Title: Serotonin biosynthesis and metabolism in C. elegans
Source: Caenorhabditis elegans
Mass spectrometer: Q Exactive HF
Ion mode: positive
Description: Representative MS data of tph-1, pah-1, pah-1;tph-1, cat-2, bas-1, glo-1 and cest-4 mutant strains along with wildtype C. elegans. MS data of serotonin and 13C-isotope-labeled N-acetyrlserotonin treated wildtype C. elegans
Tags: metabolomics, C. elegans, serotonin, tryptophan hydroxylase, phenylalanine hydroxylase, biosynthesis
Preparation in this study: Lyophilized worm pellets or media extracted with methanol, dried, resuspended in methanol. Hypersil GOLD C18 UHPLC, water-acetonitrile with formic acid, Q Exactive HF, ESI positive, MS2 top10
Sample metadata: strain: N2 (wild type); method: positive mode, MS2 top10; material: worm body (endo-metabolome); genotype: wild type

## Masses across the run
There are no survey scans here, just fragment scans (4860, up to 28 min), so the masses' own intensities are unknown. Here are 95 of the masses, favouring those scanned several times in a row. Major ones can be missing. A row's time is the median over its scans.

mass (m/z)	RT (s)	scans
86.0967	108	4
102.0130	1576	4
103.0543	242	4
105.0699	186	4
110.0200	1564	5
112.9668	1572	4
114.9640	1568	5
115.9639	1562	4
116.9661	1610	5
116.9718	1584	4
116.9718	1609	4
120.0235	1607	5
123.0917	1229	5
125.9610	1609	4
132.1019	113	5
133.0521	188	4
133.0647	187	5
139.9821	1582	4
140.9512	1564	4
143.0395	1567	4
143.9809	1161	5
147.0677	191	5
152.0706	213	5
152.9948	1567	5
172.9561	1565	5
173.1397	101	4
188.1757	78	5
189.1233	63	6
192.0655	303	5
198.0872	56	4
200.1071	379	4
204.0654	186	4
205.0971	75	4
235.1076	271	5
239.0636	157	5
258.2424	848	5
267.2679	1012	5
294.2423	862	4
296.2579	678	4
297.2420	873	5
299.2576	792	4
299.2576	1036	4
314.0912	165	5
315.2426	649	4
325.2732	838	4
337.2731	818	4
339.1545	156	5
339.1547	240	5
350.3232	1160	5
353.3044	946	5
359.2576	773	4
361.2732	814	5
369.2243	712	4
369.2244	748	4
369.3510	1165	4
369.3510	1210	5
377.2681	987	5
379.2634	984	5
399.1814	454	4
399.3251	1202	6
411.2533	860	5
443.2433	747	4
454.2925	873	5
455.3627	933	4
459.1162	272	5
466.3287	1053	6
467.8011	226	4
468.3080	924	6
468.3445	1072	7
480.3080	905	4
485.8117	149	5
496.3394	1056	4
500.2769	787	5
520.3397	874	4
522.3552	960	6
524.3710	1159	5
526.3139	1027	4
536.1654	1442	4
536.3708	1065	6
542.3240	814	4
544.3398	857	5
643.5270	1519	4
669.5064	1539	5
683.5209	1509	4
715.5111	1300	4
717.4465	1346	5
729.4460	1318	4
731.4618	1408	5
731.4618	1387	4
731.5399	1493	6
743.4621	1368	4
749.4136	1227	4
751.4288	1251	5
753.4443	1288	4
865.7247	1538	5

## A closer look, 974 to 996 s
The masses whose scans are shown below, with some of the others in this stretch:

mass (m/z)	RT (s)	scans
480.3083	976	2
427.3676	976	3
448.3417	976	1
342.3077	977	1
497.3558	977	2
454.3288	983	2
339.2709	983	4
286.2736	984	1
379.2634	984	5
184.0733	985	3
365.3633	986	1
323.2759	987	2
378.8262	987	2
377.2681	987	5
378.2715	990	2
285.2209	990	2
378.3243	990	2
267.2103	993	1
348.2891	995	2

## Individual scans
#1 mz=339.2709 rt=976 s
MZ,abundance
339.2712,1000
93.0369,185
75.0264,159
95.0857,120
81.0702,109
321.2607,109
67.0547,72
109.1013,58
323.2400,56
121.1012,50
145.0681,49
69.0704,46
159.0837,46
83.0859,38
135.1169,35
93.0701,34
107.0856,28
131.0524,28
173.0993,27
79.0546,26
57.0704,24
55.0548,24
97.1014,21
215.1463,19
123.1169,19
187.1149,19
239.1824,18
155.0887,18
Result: Precursor ion composition C21H39OS+; no structure assigned.
Peak assignments: 55.0548 C4H7+; 57.0704 C4H9+; 67.0547 C5H7+; 69.0704 C5H9+; 75.0264 C3H7S+; 79.0546 C6H7+; 81.0702 C6H9+; 83.0859 C6H11+; 93.0369 C3H9OS+; 93.0701 C7H9+; 95.0857 C7H11+; 97.1014 C7H13+; 107.0856 C8H11+; 109.1013 C8H13+; 121.1012 C9H13+; 123.1169 C9H15+; 131.0524 C6H11OS+; 135.1169 C10H15+; 145.0681 C7H13OS+; 155.0887 C9H15S+; 159.0837 C8H15OS+; 173.0993 C9H17OS+; 187.1149 C10H19OS+; 215.1463 C12H23OS+; 239.1824 C15H27S+; 321.2607 C21H37S+; 323.2400 C20H35OS+; 339.2712 precursor

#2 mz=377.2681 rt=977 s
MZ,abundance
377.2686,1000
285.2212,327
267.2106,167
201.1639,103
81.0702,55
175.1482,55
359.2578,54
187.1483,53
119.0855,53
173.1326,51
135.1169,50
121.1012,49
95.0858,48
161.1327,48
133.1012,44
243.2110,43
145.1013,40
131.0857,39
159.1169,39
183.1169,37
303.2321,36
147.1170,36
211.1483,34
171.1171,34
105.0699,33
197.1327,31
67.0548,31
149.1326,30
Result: Ion formula C23H37O4+; adduct and structure open.
Peak assignments: 67.0548 C5H7+; 81.0702 C6H9+; 95.0858 C7H11+; 105.0699 C8H9+; 119.0855 C9H11+; 121.1012 C9H13+; 131.0857 C10H11+; 133.1012 C10H13+; 135.1169 C10H15+; 145.1013 C11H13+; 147.1170 C11H15+; 149.1326 C11H17+; 159.1169 C12H15+; 161.1327 C12H17+; 171.1171 C13H15+; 173.1326 C13H17+; 175.1482 C13H19+; 183.1169 C14H15+; 187.1483 C14H19+; 197.1327 C15H17+; 201.1639 C15H21+; 243.2110 C18H27+; 267.2106 C20H27+; 285.2212 C20H29O+; 303.2321 C20H31O2+; 359.2578 C23H35O3+; 377.2686 precursor

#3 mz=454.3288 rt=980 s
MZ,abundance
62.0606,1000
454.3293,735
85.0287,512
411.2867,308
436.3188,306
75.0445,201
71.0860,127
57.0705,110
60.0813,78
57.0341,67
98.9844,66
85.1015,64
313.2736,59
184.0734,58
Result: A weak lead: LPE O-17:0, C22H48NO6P, [M+H]+.
Peak assignments: 57.0341 C3H5O+; 57.0705 C4H9+; 60.0813 C3H10N+; 62.0606 C2H8NO+; 71.0860 C5H11+; 75.0445 C3H7O2+; 85.0287 C4H5O2+; 85.1015 C6H13+; 98.9844 H4O4P+; 184.0734 C5H15NO4P+; 313.2736 C19H37O3+; 411.2867 C20H44O6P+; 436.3188 C22H47NO5P+; 454.3293 precursor

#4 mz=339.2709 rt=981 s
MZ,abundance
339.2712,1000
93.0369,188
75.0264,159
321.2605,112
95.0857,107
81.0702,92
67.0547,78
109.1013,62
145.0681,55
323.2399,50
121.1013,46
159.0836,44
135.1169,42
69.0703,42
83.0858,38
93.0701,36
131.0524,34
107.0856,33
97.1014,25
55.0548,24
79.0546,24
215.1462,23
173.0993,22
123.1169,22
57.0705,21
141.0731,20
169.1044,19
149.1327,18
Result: Precursor ion composition C21H39OS+; no structure assigned.
Peak assignments: 55.0548 C4H7+; 57.0705 C4H9+; 67.0547 C5H7+; 69.0703 C5H9+; 75.0264 C3H7S+; 79.0546 C6H7+; 81.0702 C6H9+; 83.0858 C6H11+; 93.0369 C3H9OS+; 93.0701 C7H9+; 95.0857 C7H11+; 97.1014 C7H13+; 107.0856 C8H11+; 109.1013 C8H13+; 121.1013 C9H13+; 123.1169 C9H15+; 131.0524 C6H11OS+; 135.1169 C10H15+; 141.0731 C8H13S+; 145.0681 C7H13OS+; 149.1327 C11H17+; 159.0836 C8H15OS+; 169.1044 C10H17S+; 173.0993 C9H17OS+; 215.1462 C12H23OS+; 321.2605 C21H37S+; 323.2399 C20H35OS+; 339.2712 precursor

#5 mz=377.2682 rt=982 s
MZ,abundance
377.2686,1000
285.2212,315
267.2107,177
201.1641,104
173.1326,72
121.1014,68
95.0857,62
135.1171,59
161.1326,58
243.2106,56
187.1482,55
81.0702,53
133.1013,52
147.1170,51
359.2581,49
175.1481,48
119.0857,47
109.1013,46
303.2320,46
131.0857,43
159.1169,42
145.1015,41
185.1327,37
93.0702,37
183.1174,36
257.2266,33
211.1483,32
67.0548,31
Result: Ion formula C23H37O4+; adduct and structure open.
Peak assignments: 67.0548 C5H7+; 81.0702 C6H9+; 93.0702 C7H9+; 95.0857 C7H11+; 109.1013 C8H13+; 119.0857 C9H11+; 121.1014 C9H13+; 131.0857 C10H11+; 133.1013 C10H13+; 135.1171 C10H15+; 145.1015 C11H13+; 147.1170 C11H15+; 159.1169 C12H15+; 161.1326 C12H17+; 173.1326 C13H17+; 175.1481 C13H19+; 183.1174 C14H15+; 185.1327 C14H17+; 187.1482 C14H19+; 201.1641 C15H21+; 243.2106 C18H27+; 257.2266 C19H29+; 267.2107 C20H27+; 285.2212 C20H29O+; 303.2320 C20H31O2+; 359.2581 C23H35O3+; 377.2686 precursor

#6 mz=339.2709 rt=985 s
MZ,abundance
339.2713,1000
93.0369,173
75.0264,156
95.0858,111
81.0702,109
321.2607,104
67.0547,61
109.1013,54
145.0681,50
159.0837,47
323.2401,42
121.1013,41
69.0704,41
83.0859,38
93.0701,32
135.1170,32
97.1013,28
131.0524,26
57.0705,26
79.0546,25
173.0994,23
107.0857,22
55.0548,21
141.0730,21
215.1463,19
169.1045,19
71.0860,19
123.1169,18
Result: Level 4: C21H39OS+.
Peak assignments: 55.0548 C4H7+; 57.0705 C4H9+; 67.0547 C5H7+; 69.0704 C5H9+; 71.0860 C5H11+; 75.0264 C3H7S+; 79.0546 C6H7+; 81.0702 C6H9+; 83.0859 C6H11+; 93.0369 C3H9OS+; 93.0701 C7H9+; 95.0858 C7H11+; 97.1013 C7H13+; 107.0857 C8H11+; 109.1013 C8H13+; 121.1013 C9H13+; 123.1169 C9H15+; 131.0524 C6H11OS+; 135.1170 C10H15+; 141.0730 C8H13S+; 145.0681 C7H13OS+; 159.0837 C8H15OS+; 169.1045 C10H17S+; 173.0994 C9H17OS+; 215.1463 C12H23OS+; 321.2607 C21H37S+; 323.2401 C20H35OS+; 339.2713 precursor

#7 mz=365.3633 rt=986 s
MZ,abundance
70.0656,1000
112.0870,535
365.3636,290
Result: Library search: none. Tentative formulas, best first: C22H45N4+ 0.57. The first would be C22H44N4 as [M+H]+. If C22H45N4+: assigned product ions: 112.0870 C5H10N3+, 70.0656 C4H8N+.

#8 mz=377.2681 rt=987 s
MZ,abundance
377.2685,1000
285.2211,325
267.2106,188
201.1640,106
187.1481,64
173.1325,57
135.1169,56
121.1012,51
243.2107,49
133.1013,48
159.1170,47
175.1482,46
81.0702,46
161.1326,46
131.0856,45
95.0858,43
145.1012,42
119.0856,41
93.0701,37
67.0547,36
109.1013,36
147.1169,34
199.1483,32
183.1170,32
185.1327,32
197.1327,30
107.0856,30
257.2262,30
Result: Ion formula C23H37O4+; adduct and structure open.
Peak assignments: 67.0547 C5H7+; 81.0702 C6H9+; 93.0701 C7H9+; 95.0858 C7H11+; 107.0856 C8H11+; 109.1013 C8H13+; 119.0856 C9H11+; 121.1012 C9H13+; 131.0856 C10H11+; 133.1013 C10H13+; 135.1169 C10H15+; 145.1012 C11H13+; 147.1169 C11H15+; 159.1170 C12H15+; 161.1326 C12H17+; 173.1325 C13H17+; 175.1482 C13H19+; 183.1170 C14H15+; 185.1327 C14H17+; 187.1481 C14H19+; 197.1327 C15H17+; 199.1483 C15H19+; 201.1640 C15H21+; 243.2107 C18H27+; 257.2262 C19H29+; 267.2106 C20H27+; 285.2211 C20H29O+; 377.2685 precursor

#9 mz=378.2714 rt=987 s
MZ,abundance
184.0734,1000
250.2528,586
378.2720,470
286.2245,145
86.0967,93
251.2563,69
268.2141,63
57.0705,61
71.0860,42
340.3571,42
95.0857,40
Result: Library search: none. Formula: undetermined. Fragments with one fitting formula: 86.0967 C5H12N+, 57.0705 C4H9+.

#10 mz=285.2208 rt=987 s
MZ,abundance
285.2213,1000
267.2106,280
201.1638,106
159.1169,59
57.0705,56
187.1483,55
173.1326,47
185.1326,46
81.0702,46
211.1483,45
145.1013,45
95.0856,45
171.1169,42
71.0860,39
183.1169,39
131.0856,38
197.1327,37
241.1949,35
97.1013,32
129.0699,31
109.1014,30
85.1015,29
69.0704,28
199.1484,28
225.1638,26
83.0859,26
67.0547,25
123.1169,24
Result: Ion formula C20H29O+; adduct and structure open.
Peak assignments: 57.0705 C4H9+; 67.0547 C5H7+; 69.0704 C5H9+; 71.0860 C5H11+; 81.0702 C6H9+; 83.0859 C6H11+; 85.1015 C6H13+; 95.0856 C7H11+; 97.1013 C7H13+; 109.1014 C8H13+; 123.1169 C9H15+; 129.0699 C10H9+; 131.0856 C10H11+; 145.1013 C11H13+; 159.1169 C12H15+; 171.1169 C13H15+; 173.1326 C13H17+; 183.1169 C14H15+; 185.1326 C14H17+; 187.1483 C14H19+; 197.1327 C15H17+; 199.1484 C15H19+; 201.1638 C15H21+; 211.1483 C16H19+; 225.1638 C17H21+; 241.1949 C18H25+; 267.2106 C20H27+; 285.2213 precursor

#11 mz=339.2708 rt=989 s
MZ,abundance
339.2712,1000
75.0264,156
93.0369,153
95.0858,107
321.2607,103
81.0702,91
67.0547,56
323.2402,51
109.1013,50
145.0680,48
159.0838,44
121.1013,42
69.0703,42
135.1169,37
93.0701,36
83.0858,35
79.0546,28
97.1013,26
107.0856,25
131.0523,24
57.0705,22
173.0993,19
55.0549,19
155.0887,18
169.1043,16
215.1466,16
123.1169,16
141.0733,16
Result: Precursor ion composition C21H39OS+; no structure assigned.
Peak assignments: 55.0549 C4H7+; 57.0705 C4H9+; 67.0547 C5H7+; 69.0703 C5H9+; 75.0264 C3H7S+; 79.0546 C6H7+; 81.0702 C6H9+; 83.0858 C6H11+; 93.0369 C3H9OS+; 93.0701 C7H9+; 95.0858 C7H11+; 97.1013 C7H13+; 107.0856 C8H11+; 109.1013 C8H13+; 121.1013 C9H13+; 123.1169 C9H15+; 131.0523 C6H11OS+; 135.1169 C10H15+; 141.0733 C8H13S+; 145.0680 C7H13OS+; 155.0887 C9H15S+; 159.0838 C8H15OS+; 169.1043 C10H17S+; 173.0993 C9H17OS+; 215.1466 C12H23OS+; 321.2607 C21H37S+; 323.2402 C20H35OS+; 339.2712 precursor

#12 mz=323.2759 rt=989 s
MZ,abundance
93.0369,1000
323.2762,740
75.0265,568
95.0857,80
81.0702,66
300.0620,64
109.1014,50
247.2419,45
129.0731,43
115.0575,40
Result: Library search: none. Formula: undetermined. Fragments with one fitting formula: 95.0857 C7H11+, 81.0702 C6H9+.

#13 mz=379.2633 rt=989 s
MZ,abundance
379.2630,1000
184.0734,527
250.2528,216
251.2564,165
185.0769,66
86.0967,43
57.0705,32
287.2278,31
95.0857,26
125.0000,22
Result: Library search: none. Formula: undetermined. Fragments with one fitting formula: 86.0967 C5H12N+, 57.0705 C4H9+.

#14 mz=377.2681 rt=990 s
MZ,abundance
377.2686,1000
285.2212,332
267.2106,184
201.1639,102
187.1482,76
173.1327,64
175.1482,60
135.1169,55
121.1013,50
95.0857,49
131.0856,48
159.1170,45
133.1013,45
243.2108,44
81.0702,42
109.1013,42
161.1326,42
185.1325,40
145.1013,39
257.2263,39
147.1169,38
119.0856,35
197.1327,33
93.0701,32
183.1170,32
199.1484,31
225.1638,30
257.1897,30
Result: Ion formula C23H37O4+; adduct and structure open.
Peak assignments: 81.0702 C6H9+; 93.0701 C7H9+; 95.0857 C7H11+; 109.1013 C8H13+; 119.0856 C9H11+; 121.1013 C9H13+; 131.0856 C10H11+; 133.1013 C10H13+; 135.1169 C10H15+; 145.1013 C11H13+; 147.1169 C11H15+; 159.1170 C12H15+; 161.1326 C12H17+; 173.1327 C13H17+; 175.1482 C13H19+; 183.1170 C14H15+; 185.1325 C14H17+; 187.1482 C14H19+; 197.1327 C15H17+; 199.1484 C15H19+; 201.1639 C15H21+; 243.2108 C18H27+; 257.1897 C18H25O+; 257.2263 C19H29+; 267.2106 C20H27+; 285.2212 C20H29O+; 377.2686 precursor

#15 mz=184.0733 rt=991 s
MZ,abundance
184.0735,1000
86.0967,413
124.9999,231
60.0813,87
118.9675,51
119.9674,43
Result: Ion formula C5H15NO4P+; adduct and structure open. Class: Organonitrogen compounds.
Peak assignments: 60.0813 C3H10N+; 86.0967 C5H12N+; 124.9999 C2H6O4P+; 184.0735 precursor

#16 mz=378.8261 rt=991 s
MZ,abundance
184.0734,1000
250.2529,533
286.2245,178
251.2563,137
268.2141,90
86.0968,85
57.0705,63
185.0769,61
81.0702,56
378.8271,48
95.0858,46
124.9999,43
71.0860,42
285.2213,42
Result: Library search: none. Formula: undetermined. Fragments with one fitting formula: 86.0968 C5H12N+, 81.0702 C6H9+, 57.0705 C4H9+.

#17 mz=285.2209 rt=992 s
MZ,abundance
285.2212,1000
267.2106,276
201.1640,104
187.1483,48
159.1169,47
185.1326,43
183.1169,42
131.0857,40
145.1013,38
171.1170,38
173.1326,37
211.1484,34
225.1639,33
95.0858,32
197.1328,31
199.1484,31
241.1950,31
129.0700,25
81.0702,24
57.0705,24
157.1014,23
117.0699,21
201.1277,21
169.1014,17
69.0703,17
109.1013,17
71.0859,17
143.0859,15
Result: Ion formula probably C20H29O+.
Peak assignments: 57.0705 C4H9+; 69.0703 C5H9+; 71.0859 C5H11+; 81.0702 C6H9+; 95.0858 C7H11+; 109.1013 C8H13+; 117.0699 C9H9+; 129.0700 C10H9+; 131.0857 C10H11+; 143.0859 C11H11+; 145.1013 C11H13+; 157.1014 C12H13+; 159.1169 C12H15+; 169.1014 C13H13+; 171.1170 C13H15+; 173.1326 C13H17+; 183.1169 C14H15+; 185.1326 C14H17+; 187.1483 C14H19+; 197.1328 C15H17+; 199.1484 C15H19+; 201.1277 C14H17O+; 201.1640 C15H21+; 211.1484 C16H19+; 225.1639 C17H21+; 241.1950 C18H25+; 267.2106 C20H27+; 285.2212 precursor

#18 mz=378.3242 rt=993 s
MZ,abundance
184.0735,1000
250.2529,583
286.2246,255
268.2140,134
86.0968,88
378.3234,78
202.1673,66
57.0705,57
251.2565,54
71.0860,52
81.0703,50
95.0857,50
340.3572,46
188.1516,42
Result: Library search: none. Formula: undetermined. Fragments with one fitting formula: 86.0968 C5H12N+, 81.0703 C6H9+, 71.0860 C5H11+, 57.0705 C4H9+.

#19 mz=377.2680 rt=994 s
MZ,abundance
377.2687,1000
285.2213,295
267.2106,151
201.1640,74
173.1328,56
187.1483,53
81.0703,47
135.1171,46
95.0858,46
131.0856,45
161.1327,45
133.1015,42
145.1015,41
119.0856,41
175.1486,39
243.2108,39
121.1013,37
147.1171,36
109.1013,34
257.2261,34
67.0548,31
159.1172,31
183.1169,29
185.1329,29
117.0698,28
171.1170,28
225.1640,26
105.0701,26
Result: Ion formula C23H37O4+; adduct and structure open.
Peak assignments: 67.0548 C5H7+; 81.0703 C6H9+; 95.0858 C7H11+; 105.0701 C8H9+; 109.1013 C8H13+; 117.0698 C9H9+; 119.0856 C9H11+; 121.1013 C9H13+; 131.0856 C10H11+; 133.1015 C10H13+; 135.1171 C10H15+; 145.1015 C11H13+; 147.1171 C11H15+; 159.1172 C12H15+; 161.1327 C12H17+; 171.1170 C13H15+; 173.1328 C13H17+; 175.1486 C13H19+; 183.1169 C14H15+; 185.1329 C14H17+; 187.1483 C14H19+; 201.1640 C15H21+; 243.2108 C18H27+; 257.2261 C19H29+; 267.2106 C20H27+; 285.2213 C20H29O+; 377.2687 precursor

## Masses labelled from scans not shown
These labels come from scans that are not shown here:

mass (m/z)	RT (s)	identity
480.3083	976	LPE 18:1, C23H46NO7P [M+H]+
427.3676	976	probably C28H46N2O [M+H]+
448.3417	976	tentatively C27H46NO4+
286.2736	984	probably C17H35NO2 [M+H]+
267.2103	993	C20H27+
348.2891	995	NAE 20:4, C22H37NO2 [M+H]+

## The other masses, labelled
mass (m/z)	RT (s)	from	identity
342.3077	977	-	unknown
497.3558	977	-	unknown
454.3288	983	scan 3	tentatively LPE O-17:0, C22H48NO6P [M+H]+
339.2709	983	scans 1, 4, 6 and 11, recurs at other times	C21H39OS+ (perhaps background, or a peak's tail)
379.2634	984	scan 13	unknown
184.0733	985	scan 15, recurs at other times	C5H15NO4P+ (perhaps background, or a peak's tail)
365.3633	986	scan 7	unknown
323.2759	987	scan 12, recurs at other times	unknown (perhaps background, or a peak's tail)
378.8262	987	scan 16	unknown
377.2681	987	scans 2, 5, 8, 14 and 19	C23H37O4+
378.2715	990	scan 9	unknown
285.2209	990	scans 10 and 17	C20H29O+
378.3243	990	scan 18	unknown